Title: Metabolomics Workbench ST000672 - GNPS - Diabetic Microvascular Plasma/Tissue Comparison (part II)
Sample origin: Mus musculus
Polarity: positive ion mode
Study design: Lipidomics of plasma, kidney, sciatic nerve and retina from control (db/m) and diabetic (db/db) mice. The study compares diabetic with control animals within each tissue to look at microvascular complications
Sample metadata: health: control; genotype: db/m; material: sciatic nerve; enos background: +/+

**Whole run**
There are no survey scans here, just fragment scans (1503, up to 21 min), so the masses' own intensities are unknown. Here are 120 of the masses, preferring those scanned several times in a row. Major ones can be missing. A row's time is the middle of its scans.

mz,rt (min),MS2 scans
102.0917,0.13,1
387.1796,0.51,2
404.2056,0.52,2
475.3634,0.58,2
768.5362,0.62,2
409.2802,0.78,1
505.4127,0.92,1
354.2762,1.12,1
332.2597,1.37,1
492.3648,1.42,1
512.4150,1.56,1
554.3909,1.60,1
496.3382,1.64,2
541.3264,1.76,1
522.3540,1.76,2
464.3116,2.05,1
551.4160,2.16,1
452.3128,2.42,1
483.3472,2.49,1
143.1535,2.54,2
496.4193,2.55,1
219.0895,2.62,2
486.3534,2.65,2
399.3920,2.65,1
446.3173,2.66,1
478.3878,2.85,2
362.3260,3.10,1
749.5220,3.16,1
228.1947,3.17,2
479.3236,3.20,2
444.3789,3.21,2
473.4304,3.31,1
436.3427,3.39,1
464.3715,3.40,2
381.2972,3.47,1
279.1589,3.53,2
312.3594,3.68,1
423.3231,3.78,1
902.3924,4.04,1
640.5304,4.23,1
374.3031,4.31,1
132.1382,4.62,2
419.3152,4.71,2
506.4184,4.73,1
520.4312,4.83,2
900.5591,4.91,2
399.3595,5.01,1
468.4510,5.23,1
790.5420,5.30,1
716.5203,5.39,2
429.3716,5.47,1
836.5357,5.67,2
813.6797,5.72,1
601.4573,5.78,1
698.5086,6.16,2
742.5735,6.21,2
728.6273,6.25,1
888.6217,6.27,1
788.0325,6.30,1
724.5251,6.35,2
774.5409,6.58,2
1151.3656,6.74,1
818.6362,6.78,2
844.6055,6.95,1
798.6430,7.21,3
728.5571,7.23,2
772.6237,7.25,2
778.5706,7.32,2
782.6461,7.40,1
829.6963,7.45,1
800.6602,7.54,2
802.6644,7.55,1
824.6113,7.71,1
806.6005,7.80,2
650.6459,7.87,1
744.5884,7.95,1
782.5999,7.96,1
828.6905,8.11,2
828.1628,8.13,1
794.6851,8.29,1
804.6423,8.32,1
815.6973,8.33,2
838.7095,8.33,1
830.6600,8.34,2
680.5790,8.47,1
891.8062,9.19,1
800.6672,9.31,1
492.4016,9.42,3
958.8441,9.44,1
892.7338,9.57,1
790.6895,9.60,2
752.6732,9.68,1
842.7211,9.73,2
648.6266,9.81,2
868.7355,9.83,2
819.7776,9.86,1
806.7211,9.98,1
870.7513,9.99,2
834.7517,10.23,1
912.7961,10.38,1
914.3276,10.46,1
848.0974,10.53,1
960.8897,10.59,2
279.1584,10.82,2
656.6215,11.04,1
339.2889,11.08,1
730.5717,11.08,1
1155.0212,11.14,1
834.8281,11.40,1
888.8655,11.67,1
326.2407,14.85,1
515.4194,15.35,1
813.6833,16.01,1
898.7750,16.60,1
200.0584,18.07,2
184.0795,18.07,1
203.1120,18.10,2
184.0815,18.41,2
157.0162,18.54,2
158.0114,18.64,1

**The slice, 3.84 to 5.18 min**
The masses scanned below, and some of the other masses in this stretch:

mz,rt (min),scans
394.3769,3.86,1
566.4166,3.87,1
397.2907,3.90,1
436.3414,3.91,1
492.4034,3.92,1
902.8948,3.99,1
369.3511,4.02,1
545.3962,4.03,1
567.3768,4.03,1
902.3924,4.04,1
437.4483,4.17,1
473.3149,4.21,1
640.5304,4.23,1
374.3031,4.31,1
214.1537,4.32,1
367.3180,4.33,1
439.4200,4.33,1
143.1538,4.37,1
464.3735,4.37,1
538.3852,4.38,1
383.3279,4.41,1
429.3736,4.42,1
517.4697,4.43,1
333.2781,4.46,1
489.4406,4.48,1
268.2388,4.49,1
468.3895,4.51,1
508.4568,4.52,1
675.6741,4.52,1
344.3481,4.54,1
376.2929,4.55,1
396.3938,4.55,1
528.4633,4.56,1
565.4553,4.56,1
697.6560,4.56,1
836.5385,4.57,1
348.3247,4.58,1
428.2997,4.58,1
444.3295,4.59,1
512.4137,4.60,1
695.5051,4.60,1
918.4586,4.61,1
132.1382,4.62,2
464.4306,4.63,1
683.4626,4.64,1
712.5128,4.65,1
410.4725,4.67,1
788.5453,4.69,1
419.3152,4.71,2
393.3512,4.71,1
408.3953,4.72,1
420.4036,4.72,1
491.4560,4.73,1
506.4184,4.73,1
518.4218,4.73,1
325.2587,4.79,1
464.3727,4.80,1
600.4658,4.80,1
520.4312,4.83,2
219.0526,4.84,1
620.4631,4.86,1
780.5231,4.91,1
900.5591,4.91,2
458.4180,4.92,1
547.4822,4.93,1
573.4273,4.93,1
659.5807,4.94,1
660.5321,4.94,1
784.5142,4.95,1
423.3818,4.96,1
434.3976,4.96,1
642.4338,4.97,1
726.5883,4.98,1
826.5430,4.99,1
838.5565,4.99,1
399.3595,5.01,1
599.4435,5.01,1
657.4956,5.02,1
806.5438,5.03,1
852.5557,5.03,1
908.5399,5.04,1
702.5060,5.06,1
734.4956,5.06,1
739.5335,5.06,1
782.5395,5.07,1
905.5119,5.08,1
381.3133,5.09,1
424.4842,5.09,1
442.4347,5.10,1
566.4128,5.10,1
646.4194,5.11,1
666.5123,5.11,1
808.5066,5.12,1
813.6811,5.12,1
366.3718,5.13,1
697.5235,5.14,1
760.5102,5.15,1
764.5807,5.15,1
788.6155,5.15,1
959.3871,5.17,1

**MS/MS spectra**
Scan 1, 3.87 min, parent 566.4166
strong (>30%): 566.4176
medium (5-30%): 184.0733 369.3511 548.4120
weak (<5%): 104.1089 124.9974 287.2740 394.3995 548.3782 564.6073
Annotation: Tentatively the lipid LPC 21:0 (C29H60NO7P, [M+H]+).
Fragment ions: 566.4176: C29H61NO7P+ (precursor); 369.3511: C27H45+; 184.0733: C5H15NO4P+

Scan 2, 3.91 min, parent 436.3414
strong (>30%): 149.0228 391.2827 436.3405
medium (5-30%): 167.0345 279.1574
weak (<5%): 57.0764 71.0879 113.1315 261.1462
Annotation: Ion C26H46NO4+, likely [M+NH4]+ of C26H42O4; structure open.
Fragment ions: 436.3405: C26H46NO4+ (precursor); 391.2827: C24H39O4+; 279.1574: C16H23O4+; 167.0345: C8H7O4+; 149.0228: C8H5O3+; 113.1315: C8H17+

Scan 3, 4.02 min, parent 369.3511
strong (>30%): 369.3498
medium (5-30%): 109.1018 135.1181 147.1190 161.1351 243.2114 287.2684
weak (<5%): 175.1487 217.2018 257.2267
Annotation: The ion is C27H45+.

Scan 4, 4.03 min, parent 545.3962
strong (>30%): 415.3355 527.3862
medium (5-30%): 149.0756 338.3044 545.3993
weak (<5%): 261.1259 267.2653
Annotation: Ion C29H57N2O5S+, likely [M+H]+ of C29H56N2O5S; structure open.
Chance of each structure for C29H56N2O5S [M+H]+: CCCCCCCCCCCCCCCCCC(=O)SCCNC(=O)CCNC(=O)C(O)C(C)(C)CO (in silico) (17%); other (83%)
Fragment ions: 545.3993: C29H57N2O5S+ (precursor); 527.3862: C29H55N2O4S+; 415.3355: C23H47N2O2S+; 338.3044: C21H40NO2+

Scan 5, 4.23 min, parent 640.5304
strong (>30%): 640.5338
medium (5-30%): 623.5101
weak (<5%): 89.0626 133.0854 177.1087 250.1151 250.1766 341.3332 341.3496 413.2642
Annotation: Best ion formula, uncertain: C34H74NO9+. The call may need more than this one scan.
Chance of each structure for C34H70O9 [M+NH4]+: CCCCCCCCCCCCCCCCCCOCCOCCOCCOCCOCCOCCOCCOCCO (23%); other (77%)
Fragment ions: 640.5338: C34H74NO9+ (precursor); 623.5101: C34H71O9+

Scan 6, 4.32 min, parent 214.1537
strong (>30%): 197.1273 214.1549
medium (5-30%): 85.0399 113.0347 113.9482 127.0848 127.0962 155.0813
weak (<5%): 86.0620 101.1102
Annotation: Best ion formula, uncertain: C10H20N3O2+.
Fragment ions: 214.1549: C10H20N3O2+ (precursor); 197.1273: C10H17N2O2+; 155.0813: C7H11N2O2+; 113.0347: C4H5N2O2+; 85.0399: C3H5N2O+

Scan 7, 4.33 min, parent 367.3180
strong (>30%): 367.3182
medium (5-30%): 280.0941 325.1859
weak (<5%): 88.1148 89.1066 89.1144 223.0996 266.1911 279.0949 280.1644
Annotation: Best ion formula, uncertain: C21H44NaO3+. This ion alone may not settle the call.

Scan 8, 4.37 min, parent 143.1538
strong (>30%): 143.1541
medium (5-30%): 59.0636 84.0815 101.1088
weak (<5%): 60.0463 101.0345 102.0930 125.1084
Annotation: Best ion formula, uncertain: C8H19N2+. This ion alone may not settle the call.

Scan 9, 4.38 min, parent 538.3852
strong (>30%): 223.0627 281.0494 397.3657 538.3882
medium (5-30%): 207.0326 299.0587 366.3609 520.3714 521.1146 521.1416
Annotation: Level 3: LPE 22:0 | C27H56NO7P | [M+H]+.
Fragment ions: 538.3882: C27H57NO7P+ (precursor); 397.3657: C25H49O3+

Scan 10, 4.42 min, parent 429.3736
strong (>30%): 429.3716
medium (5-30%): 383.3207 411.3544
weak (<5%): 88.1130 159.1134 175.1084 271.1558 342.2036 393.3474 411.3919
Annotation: Best ion formula, uncertain: C29H49O2+. A better scan would help confirm this.

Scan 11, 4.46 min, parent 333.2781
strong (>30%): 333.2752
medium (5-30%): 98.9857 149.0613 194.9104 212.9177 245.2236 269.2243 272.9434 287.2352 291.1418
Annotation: Formula: undetermined. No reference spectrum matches.

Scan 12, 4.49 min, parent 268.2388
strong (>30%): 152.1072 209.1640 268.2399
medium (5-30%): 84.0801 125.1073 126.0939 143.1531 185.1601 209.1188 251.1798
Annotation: By mass alone: 152.1072 C9H14NO+, 125.1073 C7H13N2+, 84.0801 C5H10N+. Formula: undetermined. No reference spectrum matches.

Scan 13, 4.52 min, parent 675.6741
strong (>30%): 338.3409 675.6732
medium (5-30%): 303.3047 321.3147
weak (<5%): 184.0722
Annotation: The ion is C44H87N2O2+.
Fragment ions: 675.6732: C44H87N2O2+ (precursor); 338.3409: C22H44NO+; 321.3147: C22H41O+; 303.3047: C22H39+

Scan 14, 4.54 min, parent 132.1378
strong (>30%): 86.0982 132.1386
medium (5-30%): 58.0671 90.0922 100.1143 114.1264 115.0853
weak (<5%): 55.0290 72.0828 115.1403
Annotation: The ion is C7H18NO+. A better scan would help confirm this.

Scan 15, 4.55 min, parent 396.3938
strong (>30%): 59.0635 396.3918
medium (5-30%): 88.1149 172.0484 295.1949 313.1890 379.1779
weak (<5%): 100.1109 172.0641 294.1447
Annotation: Best ion formula, uncertain: C24H50N3O+. This ion alone may not settle the call.

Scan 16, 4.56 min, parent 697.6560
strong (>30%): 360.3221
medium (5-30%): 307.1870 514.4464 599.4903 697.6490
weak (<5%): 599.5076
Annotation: The ion is C44H86N2NaO2+. This ion alone may not settle the call.
Fragment ions: 360.3221: C22H43NNaO+

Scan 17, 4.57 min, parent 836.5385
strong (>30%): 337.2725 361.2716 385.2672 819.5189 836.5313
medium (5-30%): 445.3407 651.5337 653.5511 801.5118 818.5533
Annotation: Formula: undetermined. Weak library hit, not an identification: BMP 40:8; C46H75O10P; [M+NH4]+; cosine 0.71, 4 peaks.

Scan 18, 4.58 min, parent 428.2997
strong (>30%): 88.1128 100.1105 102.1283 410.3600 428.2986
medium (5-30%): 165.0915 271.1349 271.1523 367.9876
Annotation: By mass alone: 102.1283 C6H16N+, 88.1128 C5H14N+. Formula: undetermined. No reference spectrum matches.

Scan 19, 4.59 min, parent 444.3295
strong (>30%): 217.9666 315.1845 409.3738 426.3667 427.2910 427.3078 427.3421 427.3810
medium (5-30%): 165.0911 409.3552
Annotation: Best ion formula, uncertain: C24H46NO6+. The call may need more than this one scan.

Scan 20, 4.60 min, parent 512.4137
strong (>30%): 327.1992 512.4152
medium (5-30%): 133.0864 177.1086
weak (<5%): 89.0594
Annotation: Ion C26H58NO8+, likely [M+NH4]+ of C26H54O8; structure open.
Chance of each structure for C26H54O8 [M+NH4]+: Dodecylheptaglycol, CCCCCCCCCCCCOCCOCCOCCOCCOCCOCCOCCO (14%); CCCCCCCCCCC(C)OCCOCCOCCOCCOCCOCCOCCO (in silico) (7%); CCCCCCCC(CCCC)OCCOCCOCCOCCOCCOCCOCCO (6%); other (73%)
Fragment ions: 512.4152: C26H58NO8+ (precursor); 327.1992: C14H31O8+; 133.0864: C6H13O3+; 89.0594: C4H9O2+

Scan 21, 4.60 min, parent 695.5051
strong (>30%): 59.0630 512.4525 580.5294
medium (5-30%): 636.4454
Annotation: Best ion formula, uncertain: C37H73N2NaO6P+.

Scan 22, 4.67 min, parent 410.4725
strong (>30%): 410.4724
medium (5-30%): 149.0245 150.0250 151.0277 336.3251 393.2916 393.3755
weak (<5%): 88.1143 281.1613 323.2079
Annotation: Formula: undetermined. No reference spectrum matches.

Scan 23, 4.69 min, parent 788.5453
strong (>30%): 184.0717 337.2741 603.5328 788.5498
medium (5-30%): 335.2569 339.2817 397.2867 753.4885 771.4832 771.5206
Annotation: phosphatidylserine; PS 36:2; C42H78NO10P; [M+H]+. Only the total of carbons and double bonds is known.
Fragment ions: 788.5498: C42H79NO10P+ (precursor); 771.5206: C42H76O10P+; 603.5328: C39H71O4+; 337.2741: C21H37O3+; 335.2569: C21H35O3+

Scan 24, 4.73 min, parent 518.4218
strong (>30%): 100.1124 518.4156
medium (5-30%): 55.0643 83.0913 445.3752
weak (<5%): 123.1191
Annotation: By mass alone: 100.1124 C6H14N+. Ranked ion formulas (unconfirmed): C29H60NO4S+, score 0.14. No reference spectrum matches.

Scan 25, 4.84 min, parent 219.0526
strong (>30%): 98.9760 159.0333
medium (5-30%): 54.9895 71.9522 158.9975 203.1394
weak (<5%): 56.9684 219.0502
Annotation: Reads as metal adduct ion.

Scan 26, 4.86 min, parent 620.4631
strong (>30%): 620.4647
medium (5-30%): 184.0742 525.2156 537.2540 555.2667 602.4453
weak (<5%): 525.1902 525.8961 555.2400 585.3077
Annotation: Best ion formula, uncertain: C33H67NO7P+.

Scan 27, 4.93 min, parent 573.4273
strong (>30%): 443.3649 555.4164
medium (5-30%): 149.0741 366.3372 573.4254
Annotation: Ion C31H61N2O5S+, likely [M+H]+ of C31H60N2O5S; structure open.
Chance of each structure for C31H60N2O5S [M+H]+: CCCCCCCCCCCCCCCCCCCC(=O)SCCNC(=O)CCNC(=O)C(O)C(C)(C)CO (in silico) (21%); other (79%)
Fragment ions: 573.4254: C31H61N2O5S+ (precursor); 555.4164: C31H59N2O4S+; 366.3372: C23H44NO2+; 149.0741: C5H13N2OS+

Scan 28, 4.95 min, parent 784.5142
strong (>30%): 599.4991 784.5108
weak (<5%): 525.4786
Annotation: [M+H]+ of PS 36:4, C42H74NO10P (rule-based lipid annotation). Sum composition; the individual chains are not resolved.
Fragment ions: 784.5108: C42H75NO10P+ (precursor); 599.4991: C39H67O4+

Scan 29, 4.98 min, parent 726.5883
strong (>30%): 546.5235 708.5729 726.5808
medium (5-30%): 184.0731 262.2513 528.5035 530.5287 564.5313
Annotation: Formula: undetermined. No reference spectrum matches. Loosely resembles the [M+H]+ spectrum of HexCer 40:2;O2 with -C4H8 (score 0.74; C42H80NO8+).

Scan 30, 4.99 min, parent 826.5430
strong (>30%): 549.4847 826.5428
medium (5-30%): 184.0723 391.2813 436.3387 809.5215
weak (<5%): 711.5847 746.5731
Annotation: Level 3: PI 32:1 | C41H77O13P | [M+NH4]+.
Fragment ions: 826.5428: C41H81NO13P+ (precursor); 809.5215: C41H78O13P+; 549.4847: C35H65O4+

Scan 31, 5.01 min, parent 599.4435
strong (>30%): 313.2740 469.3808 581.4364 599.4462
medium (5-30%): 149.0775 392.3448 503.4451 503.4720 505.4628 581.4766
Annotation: Best ion formula, uncertain: C33H63N2O5S+.
Chance of each structure for C33H62N2O5S [M+H]+: CCCCCCCCC=CCCCCCCCCCCCC(=O)SCCNC(=O)CCNC(=O)C(O)C(C)(C)CO (in silico) (12%); CCCCCCCCC=CCCCCCCCCCCCC(=O)N(CCC(=O)NCCS)C(=O)C(O)C(C)(C)CO (in silico) (3%); other (85%)
Fragment ions: 599.4462: C33H63N2O5S+ (precursor); 581.4364: C33H61N2O4S+; 505.4628: C33H61O3+; 503.4720: C33H61NO2+•; 313.2740: C19H37O3+

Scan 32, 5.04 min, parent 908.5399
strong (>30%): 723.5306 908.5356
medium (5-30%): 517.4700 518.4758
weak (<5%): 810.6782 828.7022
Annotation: Fragments are those of a phosphatidylserine. Mass fits PS 46:12, C52H78NO10P, as [M+H]+. Sum composition; the individual chains are not resolved.
Fragment ions: 908.5356: C52H79NO10P+ (precursor); 518.4758: C30H64NO5+

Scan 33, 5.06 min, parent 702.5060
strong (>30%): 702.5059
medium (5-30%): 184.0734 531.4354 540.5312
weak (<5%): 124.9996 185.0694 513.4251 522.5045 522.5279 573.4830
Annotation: phosphatidylcholine; PC 30:2; C38H72NO8P; [M+H]+.
Fragment ions: 702.5059: C38H73NO8P+ (precursor); 540.5312: C34H70NO3+; 522.5045: C37H64N+; 184.0734: C5H15NO4P+; 124.9996: C2H6O4P+

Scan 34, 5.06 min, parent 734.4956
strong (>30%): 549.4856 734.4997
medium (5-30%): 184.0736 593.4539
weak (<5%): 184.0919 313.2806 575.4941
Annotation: Lipid: PS 32:1 (C38H72NO10P, [M+H]+).
Fragment ions: 734.4997: C38H73NO10P+ (precursor); 593.4539: C32H66O7P+; 549.4856: C35H65O4+

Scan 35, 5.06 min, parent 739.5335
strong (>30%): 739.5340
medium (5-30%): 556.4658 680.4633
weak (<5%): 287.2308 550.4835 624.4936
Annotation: Ion C39H77N2NaO7P+, likely [M+Na]+ of C39H77N2O7P; structure open.
Fragment ions: 739.5340: C39H77N2NaO7P+ (precursor); 680.4633: C36H68NNaO7P+

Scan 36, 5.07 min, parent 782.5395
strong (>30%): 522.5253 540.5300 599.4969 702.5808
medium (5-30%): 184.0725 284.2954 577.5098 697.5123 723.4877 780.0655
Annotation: The ion is C40H80NO11S+. Class: Sphingolipids.
Fragment ions: 522.5253: C34H68NO2+; 284.2954: C18H38NO+

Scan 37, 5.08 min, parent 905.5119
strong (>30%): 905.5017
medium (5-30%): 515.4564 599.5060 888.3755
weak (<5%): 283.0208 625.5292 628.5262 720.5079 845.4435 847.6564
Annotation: Ion C47H79NaO13P+, likely [M+Na]+ of C47H79O13P; structure open.
Fragment ions: 599.5060: C39H67O4+

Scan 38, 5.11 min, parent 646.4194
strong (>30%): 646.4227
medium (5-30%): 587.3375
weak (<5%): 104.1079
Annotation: Best ion formula, uncertain: C32H66KNO7P+. This ion alone may not settle the call.

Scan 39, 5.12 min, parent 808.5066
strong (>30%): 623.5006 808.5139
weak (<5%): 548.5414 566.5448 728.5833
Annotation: Lipid: PS 38:6 (C44H74NO10P, [M+H]+). Only the total of carbons and double bonds is known.

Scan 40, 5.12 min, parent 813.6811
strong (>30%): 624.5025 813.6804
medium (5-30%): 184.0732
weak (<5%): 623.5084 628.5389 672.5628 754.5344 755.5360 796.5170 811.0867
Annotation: [M+H]+ of SM 42:2;O2, C47H93N2O6P.
Fragment ions: 813.6804: C47H94N2O6P+ (precursor); 624.5025: C36H69N2O4P+•; 623.5084: C33H72N2O6P+; 184.0732: C5H15NO4P+

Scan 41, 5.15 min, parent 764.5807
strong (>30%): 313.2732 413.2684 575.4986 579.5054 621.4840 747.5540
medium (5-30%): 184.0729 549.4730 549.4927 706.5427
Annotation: Best ion formula, uncertain: C48H78NO6+.
Fragment ions: 747.5540: C48H75O6+; 706.5427: C45H72NO5+; 621.4840: C41H65O4+; 549.4927: C38H63NO+•; 549.4730: C34H63NO4+•; 413.2684: C26H37O4+; 313.2732: C19H37O3+

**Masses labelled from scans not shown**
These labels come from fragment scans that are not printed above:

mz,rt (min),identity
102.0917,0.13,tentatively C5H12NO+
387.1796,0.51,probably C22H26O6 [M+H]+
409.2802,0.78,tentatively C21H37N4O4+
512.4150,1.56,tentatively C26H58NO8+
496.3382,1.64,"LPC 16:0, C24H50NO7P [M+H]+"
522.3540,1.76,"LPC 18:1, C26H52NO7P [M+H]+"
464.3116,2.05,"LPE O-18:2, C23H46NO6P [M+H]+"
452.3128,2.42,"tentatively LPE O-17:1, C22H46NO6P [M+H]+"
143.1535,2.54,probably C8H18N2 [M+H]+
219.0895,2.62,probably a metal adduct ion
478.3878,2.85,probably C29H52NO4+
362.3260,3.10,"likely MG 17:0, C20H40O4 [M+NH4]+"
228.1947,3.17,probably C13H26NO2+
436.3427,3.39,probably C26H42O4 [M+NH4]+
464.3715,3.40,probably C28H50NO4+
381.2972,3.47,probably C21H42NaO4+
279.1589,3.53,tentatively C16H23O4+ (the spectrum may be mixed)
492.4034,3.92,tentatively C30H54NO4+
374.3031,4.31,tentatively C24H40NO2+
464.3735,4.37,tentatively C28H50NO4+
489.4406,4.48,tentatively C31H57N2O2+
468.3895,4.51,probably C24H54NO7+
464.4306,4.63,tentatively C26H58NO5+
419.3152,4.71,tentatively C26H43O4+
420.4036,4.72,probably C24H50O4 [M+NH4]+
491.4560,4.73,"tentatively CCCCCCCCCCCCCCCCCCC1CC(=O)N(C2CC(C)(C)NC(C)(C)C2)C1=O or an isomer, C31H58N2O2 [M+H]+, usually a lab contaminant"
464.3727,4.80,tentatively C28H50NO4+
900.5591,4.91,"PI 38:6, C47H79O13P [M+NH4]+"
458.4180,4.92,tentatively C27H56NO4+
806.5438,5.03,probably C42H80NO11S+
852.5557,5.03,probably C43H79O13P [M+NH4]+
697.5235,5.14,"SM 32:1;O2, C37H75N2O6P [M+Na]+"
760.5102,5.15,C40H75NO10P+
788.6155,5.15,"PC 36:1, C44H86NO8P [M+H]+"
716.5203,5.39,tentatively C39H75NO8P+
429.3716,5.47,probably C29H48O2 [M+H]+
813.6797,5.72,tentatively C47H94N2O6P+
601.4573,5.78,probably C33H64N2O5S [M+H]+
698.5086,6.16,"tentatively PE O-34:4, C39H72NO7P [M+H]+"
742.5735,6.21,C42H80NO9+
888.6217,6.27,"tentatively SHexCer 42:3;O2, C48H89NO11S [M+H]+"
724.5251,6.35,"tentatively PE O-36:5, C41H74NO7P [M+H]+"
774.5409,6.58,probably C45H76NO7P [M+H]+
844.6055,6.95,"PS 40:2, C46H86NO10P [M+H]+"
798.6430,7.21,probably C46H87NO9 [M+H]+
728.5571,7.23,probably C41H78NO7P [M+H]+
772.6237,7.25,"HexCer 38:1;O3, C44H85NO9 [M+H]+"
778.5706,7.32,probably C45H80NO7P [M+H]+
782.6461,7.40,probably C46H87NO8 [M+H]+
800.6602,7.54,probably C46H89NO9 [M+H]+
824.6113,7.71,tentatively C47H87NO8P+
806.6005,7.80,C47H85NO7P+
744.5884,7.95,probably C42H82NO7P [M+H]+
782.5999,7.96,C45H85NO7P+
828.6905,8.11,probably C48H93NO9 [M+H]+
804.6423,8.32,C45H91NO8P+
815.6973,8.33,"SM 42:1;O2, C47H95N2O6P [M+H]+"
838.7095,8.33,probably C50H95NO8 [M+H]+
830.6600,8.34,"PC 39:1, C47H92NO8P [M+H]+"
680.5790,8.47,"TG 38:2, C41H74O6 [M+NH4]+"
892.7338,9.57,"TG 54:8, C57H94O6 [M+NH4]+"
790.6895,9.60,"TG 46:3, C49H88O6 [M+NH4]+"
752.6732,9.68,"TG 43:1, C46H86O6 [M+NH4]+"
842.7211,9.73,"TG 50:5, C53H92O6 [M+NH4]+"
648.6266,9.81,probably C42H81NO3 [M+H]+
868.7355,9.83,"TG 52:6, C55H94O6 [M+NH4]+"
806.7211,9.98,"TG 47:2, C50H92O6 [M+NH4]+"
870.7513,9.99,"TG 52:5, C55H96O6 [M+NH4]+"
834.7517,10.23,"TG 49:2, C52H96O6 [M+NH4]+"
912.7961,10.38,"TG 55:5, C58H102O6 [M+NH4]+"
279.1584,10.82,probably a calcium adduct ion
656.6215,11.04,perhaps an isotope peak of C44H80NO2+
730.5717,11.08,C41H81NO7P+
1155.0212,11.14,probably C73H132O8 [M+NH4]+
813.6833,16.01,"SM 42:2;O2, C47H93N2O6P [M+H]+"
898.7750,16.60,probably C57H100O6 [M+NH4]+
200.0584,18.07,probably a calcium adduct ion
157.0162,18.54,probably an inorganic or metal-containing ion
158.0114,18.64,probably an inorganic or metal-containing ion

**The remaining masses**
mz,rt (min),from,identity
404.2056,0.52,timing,probably [M+NH4]+ of the molecule that gives 387.1796 (C22H26O6)
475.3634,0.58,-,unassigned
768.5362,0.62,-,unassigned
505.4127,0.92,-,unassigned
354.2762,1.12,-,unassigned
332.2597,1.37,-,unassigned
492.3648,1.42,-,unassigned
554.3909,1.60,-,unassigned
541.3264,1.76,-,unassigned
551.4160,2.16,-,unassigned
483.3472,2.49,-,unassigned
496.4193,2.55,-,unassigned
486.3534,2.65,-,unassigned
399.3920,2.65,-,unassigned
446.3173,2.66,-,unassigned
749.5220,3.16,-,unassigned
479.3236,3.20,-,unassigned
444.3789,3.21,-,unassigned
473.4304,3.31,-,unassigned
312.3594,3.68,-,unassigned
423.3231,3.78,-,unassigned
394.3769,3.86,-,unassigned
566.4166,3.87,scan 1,"tentatively LPC 21:0, C29H60NO7P [M+H]+"
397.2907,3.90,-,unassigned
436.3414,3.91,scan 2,probably C26H42O4 [M+NH4]+
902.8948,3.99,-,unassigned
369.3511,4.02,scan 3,probably C27H45+
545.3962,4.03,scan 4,probably C29H56N2O5S [M+H]+
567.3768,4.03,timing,probably [M+Na]+ of the molecule that gives 545.3962 (C29H56N2O5S)
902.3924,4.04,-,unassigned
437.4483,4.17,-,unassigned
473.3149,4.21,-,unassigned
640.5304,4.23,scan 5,tentatively C34H74NO9+
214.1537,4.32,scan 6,tentatively C10H20N3O2+
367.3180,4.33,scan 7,tentatively C21H44NaO3+
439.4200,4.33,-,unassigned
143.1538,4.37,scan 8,tentatively C8H19N2+
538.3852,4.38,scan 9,"LPE 22:0, C27H56NO7P [M+H]+"
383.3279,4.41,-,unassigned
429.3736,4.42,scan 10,tentatively C29H49O2+
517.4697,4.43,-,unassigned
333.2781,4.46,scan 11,unassigned
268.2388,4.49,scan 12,unassigned
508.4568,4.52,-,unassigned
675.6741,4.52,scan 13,C44H87N2O2+
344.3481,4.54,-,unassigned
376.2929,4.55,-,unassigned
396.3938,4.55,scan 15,tentatively C24H50N3O+
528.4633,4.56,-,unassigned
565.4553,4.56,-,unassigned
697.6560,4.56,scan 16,probably C44H86N2NaO2+
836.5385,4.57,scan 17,unassigned
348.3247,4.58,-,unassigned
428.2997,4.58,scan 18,unassigned
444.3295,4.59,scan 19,tentatively C24H46NO6+
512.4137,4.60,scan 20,probably C26H54O8 [M+NH4]+
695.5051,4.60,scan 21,tentatively C37H73N2NaO6P+
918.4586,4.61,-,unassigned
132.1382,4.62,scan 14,probably C7H18NO+
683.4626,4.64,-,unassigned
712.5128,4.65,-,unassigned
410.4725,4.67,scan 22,unassigned
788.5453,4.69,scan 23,"PS 36:2, C42H78NO10P [M+H]+"
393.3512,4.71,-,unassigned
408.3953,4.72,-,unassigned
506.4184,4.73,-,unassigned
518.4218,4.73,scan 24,unassigned
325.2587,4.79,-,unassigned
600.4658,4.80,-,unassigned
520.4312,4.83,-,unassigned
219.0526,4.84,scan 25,probably a metal adduct ion
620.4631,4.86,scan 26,tentatively C33H67NO7P+
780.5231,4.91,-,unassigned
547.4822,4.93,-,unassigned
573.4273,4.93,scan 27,probably C31H60N2O5S [M+H]+
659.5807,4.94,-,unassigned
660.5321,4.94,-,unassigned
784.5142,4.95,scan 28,"PS 36:4, C42H74NO10P [M+H]+"
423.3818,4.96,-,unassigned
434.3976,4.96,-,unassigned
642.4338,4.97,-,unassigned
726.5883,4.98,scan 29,unassigned
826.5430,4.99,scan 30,"PI 32:1, C41H77O13P [M+NH4]+"
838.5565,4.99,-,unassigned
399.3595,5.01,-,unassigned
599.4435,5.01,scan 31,tentatively C33H63N2O5S+
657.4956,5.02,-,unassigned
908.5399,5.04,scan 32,"PS 46:12, C52H78NO10P [M+H]+"
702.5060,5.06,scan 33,"PC 30:2, C38H72NO8P [M+H]+"
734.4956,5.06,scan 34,"PS 32:1, C38H72NO10P [M+H]+"
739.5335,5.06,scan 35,probably C39H77N2O7P [M+Na]+
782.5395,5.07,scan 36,C40H80NO11S+
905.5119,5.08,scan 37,probably C47H79O13P [M+Na]+
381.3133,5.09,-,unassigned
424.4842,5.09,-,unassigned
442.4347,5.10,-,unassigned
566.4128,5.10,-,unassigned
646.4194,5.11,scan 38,tentatively C32H66KNO7P+
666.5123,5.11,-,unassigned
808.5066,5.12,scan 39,"PS 38:6, C44H74NO10P [M+H]+"
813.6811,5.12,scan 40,"SM 42:2;O2, C47H93N2O6P [M+H]+"
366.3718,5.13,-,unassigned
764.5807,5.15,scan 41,tentatively C48H78NO6+
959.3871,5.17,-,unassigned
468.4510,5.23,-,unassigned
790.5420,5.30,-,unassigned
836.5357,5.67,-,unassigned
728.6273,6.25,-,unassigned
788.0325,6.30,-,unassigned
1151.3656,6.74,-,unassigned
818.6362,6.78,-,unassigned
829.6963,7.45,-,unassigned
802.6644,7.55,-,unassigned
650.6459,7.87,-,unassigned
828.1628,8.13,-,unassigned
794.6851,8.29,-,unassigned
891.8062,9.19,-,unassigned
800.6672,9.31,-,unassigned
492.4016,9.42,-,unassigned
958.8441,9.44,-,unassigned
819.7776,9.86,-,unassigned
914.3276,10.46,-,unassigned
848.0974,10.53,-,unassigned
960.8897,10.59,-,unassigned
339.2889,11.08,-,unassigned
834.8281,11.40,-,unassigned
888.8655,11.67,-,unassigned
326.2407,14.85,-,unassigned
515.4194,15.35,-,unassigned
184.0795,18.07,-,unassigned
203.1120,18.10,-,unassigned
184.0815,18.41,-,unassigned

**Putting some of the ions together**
- At 0.51 min, 2 masses probably come from one molecule, C22H26O6: 387.1796 [M+H]+ and 404.2056 [M+NH4]+.
- At 4.03 min, 2 masses probably come from one molecule, C29H56N2O5S: 545.3962 [M+H]+ and 567.3768 [M+Na]+.